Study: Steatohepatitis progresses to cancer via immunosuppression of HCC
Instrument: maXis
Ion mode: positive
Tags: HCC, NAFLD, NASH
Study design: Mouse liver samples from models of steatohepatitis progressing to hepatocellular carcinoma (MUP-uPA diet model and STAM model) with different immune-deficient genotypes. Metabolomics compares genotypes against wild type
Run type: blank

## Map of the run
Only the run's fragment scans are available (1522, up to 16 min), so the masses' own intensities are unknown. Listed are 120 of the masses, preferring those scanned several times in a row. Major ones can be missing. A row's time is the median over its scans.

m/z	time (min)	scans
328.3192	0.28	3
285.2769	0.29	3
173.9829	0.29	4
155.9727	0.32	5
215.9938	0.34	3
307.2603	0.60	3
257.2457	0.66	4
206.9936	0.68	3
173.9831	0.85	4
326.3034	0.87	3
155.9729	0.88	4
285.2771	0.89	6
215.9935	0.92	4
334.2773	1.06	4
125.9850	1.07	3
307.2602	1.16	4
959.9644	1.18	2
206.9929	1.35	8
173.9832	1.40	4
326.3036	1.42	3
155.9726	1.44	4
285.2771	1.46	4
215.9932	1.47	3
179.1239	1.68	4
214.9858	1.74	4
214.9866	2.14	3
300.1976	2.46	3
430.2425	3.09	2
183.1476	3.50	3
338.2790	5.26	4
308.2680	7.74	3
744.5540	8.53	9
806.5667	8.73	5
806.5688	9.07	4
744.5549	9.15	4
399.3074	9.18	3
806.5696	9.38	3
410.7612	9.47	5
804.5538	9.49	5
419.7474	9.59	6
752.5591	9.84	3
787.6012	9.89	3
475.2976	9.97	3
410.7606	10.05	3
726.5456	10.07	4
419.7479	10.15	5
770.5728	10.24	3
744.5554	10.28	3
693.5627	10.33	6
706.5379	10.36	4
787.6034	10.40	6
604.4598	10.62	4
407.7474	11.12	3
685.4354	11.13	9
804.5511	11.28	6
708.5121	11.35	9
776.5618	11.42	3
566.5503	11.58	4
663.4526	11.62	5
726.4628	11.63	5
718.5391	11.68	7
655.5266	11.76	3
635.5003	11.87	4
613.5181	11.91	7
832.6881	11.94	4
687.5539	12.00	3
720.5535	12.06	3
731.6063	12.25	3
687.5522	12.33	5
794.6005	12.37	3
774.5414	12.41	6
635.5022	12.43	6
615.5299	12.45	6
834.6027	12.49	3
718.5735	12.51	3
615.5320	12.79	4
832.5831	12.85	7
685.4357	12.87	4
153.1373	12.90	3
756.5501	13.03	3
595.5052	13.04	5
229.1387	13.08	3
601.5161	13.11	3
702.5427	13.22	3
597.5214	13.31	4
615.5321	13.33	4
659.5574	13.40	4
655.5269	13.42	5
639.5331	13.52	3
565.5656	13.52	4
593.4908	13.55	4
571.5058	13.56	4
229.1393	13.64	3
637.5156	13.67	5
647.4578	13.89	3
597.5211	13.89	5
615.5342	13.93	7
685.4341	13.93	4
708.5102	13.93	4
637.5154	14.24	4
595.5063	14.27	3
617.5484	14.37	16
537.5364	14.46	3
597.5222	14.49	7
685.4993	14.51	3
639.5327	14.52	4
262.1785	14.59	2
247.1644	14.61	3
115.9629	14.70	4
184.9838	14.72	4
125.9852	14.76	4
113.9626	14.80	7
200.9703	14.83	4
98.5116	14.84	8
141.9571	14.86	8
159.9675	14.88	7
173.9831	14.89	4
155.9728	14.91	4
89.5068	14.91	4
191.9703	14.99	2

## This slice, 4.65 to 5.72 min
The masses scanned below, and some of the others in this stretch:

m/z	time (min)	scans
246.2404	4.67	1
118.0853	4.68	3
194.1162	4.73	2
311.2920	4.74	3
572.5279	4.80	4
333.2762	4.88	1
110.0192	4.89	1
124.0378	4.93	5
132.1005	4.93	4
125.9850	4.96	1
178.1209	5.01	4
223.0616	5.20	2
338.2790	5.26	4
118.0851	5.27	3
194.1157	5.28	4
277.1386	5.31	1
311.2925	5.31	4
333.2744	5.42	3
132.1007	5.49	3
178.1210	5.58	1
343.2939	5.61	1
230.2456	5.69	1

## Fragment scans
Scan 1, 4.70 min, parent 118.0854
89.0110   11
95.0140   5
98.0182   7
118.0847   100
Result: Tentative composition C5H12NO2+.

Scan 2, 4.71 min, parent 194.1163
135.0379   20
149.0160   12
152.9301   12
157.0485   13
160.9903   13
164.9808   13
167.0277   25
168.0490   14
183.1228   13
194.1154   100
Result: Tentative composition C11H16NO2+. This scan alone may not settle the call. Much of the strong signal is not assigned to this ion.

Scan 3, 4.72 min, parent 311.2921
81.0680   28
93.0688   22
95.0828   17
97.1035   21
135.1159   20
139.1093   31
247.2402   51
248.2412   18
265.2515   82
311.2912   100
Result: C20H39O2+; most likely C20H38O2 as [M+H]+. No structure assigned.

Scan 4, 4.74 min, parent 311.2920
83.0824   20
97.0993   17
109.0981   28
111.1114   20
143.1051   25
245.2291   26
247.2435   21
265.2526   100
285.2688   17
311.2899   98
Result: Small ions: 97.0993 C7H13+. Ranked ion formulas (unconfirmed): C20H39O2+, score 0.18.

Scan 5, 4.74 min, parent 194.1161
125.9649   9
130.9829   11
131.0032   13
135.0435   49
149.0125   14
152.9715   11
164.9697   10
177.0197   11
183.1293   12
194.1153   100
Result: The ion is C11H16NO2+. This scan alone may not settle the call.

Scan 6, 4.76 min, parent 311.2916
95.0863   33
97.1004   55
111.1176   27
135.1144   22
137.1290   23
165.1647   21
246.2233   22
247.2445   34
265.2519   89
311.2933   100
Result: Probably FA 18:1 ethyl ester, C20H38O2, as [M+H]+.

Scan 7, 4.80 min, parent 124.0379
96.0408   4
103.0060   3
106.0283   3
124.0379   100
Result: Tentative composition C6H6NO2+. This scan alone may not settle the call.

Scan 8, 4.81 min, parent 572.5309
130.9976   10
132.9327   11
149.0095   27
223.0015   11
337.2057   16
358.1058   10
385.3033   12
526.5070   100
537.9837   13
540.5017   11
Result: Neutral losses: CH4O to 540.5017.

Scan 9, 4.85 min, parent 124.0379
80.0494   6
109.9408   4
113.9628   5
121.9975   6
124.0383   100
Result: The ion is C6H6NO2+. This scan alone may not settle the call.

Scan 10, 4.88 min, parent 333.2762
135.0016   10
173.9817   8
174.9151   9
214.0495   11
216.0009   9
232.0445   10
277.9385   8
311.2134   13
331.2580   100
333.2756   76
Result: The ion is C20H38NaO2+. This ion alone may not settle the call.

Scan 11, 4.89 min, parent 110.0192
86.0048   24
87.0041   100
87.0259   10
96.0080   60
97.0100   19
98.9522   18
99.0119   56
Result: Reads as inorganic or metal-containing ion.

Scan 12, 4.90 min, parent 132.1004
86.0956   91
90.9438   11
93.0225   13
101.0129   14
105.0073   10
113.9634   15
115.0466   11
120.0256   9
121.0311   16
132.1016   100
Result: The ion is C6H14NO2+. This scan alone may not settle the call.

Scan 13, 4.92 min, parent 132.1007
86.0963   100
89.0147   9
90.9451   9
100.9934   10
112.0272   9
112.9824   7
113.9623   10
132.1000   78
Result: Neutral losses: CH2O2 to 86.0963. Small ions: 86.0963 C5H12N+. Ranked ion formulas (unconfirmed): C6H14NO2+, score 0.14.

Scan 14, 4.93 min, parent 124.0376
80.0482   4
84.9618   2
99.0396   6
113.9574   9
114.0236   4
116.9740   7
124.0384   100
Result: Reads as inorganic or metal-containing ion. This scan alone may not settle the call.

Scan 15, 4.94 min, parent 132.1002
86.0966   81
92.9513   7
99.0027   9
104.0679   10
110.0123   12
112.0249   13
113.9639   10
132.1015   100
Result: Neutral losses: C2H4 to 104.0679. Small ions: 86.0966 C5H12N+.

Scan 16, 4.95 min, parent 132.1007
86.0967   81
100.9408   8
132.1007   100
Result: [M+H]+ of C6H13NO2; a weak lead is Leucine, CC(C)CC(N)C(=O)O or something close to it. Class: Carboxylic acids and derivatives. This scan alone may not settle the call.
Assigned peaks: 86.0967 C5H12N+ (loss of CH2O2) | 132.1007 C6H14NO2+ precursor

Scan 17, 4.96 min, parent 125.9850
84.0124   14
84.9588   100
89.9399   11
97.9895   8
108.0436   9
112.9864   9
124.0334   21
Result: Reads as inorganic or metal-containing ion. This scan alone may not settle the call.

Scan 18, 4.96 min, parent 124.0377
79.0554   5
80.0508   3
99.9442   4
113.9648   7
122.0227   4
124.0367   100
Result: Reads as inorganic or metal-containing ion. This scan alone may not settle the call.

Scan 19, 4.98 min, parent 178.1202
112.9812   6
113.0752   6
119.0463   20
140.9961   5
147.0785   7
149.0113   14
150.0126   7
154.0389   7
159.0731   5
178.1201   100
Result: Neutral losses: CH5N to 147.0785, C3H9N to 119.0463.

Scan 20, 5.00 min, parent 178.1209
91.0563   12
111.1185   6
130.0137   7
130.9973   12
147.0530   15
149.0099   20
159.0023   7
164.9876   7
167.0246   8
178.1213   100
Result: The ion is C11H16NO+. This scan alone may not settle the call.

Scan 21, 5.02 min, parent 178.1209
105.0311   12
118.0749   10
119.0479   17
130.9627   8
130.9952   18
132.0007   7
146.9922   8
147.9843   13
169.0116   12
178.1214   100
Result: The ion is C11H16NO+. This scan alone may not settle the call.

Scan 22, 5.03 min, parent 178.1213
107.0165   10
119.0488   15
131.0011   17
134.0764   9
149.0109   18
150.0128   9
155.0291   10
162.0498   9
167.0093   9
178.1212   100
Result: The ion is C11H16NO+. This scan alone may not settle the call.

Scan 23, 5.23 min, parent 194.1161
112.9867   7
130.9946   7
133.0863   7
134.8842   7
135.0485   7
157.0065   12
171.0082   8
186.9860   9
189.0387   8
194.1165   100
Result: Tentative composition C11H16NO2+. This scan alone may not settle the call.

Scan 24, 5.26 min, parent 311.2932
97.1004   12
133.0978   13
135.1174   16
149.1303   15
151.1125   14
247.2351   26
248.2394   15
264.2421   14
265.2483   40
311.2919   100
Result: Tentative composition C20H39O2+.

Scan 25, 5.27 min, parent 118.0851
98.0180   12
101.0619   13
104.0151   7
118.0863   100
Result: Tentative composition C5H12NO2+. This scan alone may not settle the call.

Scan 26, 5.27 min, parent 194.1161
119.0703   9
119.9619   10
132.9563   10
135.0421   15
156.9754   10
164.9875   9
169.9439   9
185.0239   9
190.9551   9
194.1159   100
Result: Tentative composition C11H16NO2+. This scan alone may not settle the call.

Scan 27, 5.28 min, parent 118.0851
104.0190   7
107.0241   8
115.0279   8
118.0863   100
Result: Tentative composition C5H12NO2+. This scan alone may not settle the call.

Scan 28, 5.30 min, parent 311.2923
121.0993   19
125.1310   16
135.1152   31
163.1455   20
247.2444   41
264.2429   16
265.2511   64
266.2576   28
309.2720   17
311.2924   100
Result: C20H39O2+; most likely C20H38O2 as [M+H]+. No structure assigned.

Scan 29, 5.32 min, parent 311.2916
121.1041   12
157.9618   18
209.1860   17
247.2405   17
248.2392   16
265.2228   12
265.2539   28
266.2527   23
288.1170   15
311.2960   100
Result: Tentative composition C20H39O2+. This scan alone may not settle the call.

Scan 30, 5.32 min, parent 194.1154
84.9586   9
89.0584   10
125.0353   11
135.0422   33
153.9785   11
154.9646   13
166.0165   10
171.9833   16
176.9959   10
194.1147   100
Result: Neutral losses: C3H9N to 135.0422. Small ions: 89.0584 C4H9O2+.

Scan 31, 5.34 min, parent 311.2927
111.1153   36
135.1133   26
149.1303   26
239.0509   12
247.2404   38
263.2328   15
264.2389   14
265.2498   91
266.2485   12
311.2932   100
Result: Probably FA 18:1 ethyl ester, C20H38O2, as [M+H]+.

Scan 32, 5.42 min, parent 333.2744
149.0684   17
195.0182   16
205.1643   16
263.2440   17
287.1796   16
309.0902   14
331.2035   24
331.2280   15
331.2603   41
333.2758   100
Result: Tentative composition C20H38NaO2+. This ion alone may not settle the call.

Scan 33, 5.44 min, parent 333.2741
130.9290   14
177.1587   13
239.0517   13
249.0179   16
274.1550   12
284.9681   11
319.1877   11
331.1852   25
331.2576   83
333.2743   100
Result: Tentative composition C20H38NaO2+. This ion alone may not settle the call.

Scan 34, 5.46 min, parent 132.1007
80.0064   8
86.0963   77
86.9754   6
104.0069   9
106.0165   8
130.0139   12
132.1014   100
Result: C6H14NO2+; most likely C6H13NO2 as [M+H]+. No structure assigned.
Chance of each structure for C6H13NO2 [M+H]+: Isoleucine, CCC(C)C(N)C(=O)O, p=0.21 | Leucine, CC(C)CC(N)C(=O)O, p=0.04 | other, p=0.75
Assigned peaks: 86.0963 C5H12N+ (loss of CH2O2) | 132.1014 C6H14NO2+ precursor

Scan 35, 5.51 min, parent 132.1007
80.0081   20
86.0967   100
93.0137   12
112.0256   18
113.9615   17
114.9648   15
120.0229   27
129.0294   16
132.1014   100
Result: The ion is C6H14NO2+. This scan alone may not settle the call.

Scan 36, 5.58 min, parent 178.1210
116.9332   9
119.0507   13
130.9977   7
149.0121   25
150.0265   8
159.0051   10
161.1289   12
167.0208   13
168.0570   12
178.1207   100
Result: Tentative composition C11H16NO+. This scan alone may not settle the call.

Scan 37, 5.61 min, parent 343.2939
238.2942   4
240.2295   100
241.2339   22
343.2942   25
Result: The ion is C19H39N2O3+. This scan alone may not settle the call.
Assigned peaks: 240.2295 C15H30NO+ | 343.2942 C19H39N2O3+ precursor

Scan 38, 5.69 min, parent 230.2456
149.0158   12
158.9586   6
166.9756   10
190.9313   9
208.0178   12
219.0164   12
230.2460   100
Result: Tentative composition C14H32NO+. This scan alone may not settle the call.

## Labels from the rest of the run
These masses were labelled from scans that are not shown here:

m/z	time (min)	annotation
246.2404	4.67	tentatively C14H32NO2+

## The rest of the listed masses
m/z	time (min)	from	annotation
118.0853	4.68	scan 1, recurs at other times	tentatively C5H12NO2+ (perhaps background, or a peak's tail)
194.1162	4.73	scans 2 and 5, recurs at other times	tentatively C11H16NO2+ (the spectrum may be mixed) (perhaps background, or a peak's tail)
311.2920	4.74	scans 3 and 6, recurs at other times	likely FA 18:1 ethyl ester, C20H38O2 [M+H]+ (perhaps background, or a peak's tail)
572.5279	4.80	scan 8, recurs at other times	unlabelled (perhaps background, or a peak's tail)
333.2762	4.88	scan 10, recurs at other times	probably C20H38NaO2+ (perhaps background, or a peak's tail)
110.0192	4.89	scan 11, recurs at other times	probably an inorganic or metal-containing ion (perhaps background, or a peak's tail)
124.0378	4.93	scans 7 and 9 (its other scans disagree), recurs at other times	tentatively C6H6NO2+ (perhaps background, or a peak's tail)
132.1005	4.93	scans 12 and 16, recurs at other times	tentatively Leucine or an isomer, C6H13NO2 [M+H]+ (perhaps background, or a peak's tail)
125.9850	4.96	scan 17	probably an inorganic or metal-containing ion
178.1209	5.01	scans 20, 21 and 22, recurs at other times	probably C11H16NO+ (perhaps background, or a peak's tail)
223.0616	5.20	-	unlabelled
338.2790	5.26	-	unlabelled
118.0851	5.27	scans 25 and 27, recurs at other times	tentatively C5H12NO2+ (perhaps background, or a peak's tail)
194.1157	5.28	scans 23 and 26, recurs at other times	tentatively C11H16NO2+ (perhaps background, or a peak's tail)
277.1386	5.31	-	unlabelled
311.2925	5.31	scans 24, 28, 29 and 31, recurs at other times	likely FA 18:1 ethyl ester, C20H38O2 [M+H]+ (perhaps background, or a peak's tail)
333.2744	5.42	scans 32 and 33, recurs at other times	tentatively C20H38NaO2+ (perhaps background, or a peak's tail)
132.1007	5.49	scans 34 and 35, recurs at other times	probably C6H13NO2 [M+H]+ (perhaps background, or a peak's tail)
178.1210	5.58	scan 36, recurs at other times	tentatively C11H16NO+ (perhaps background, or a peak's tail)
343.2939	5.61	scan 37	probably C19H39N2O3+
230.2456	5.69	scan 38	tentatively C14H32NO+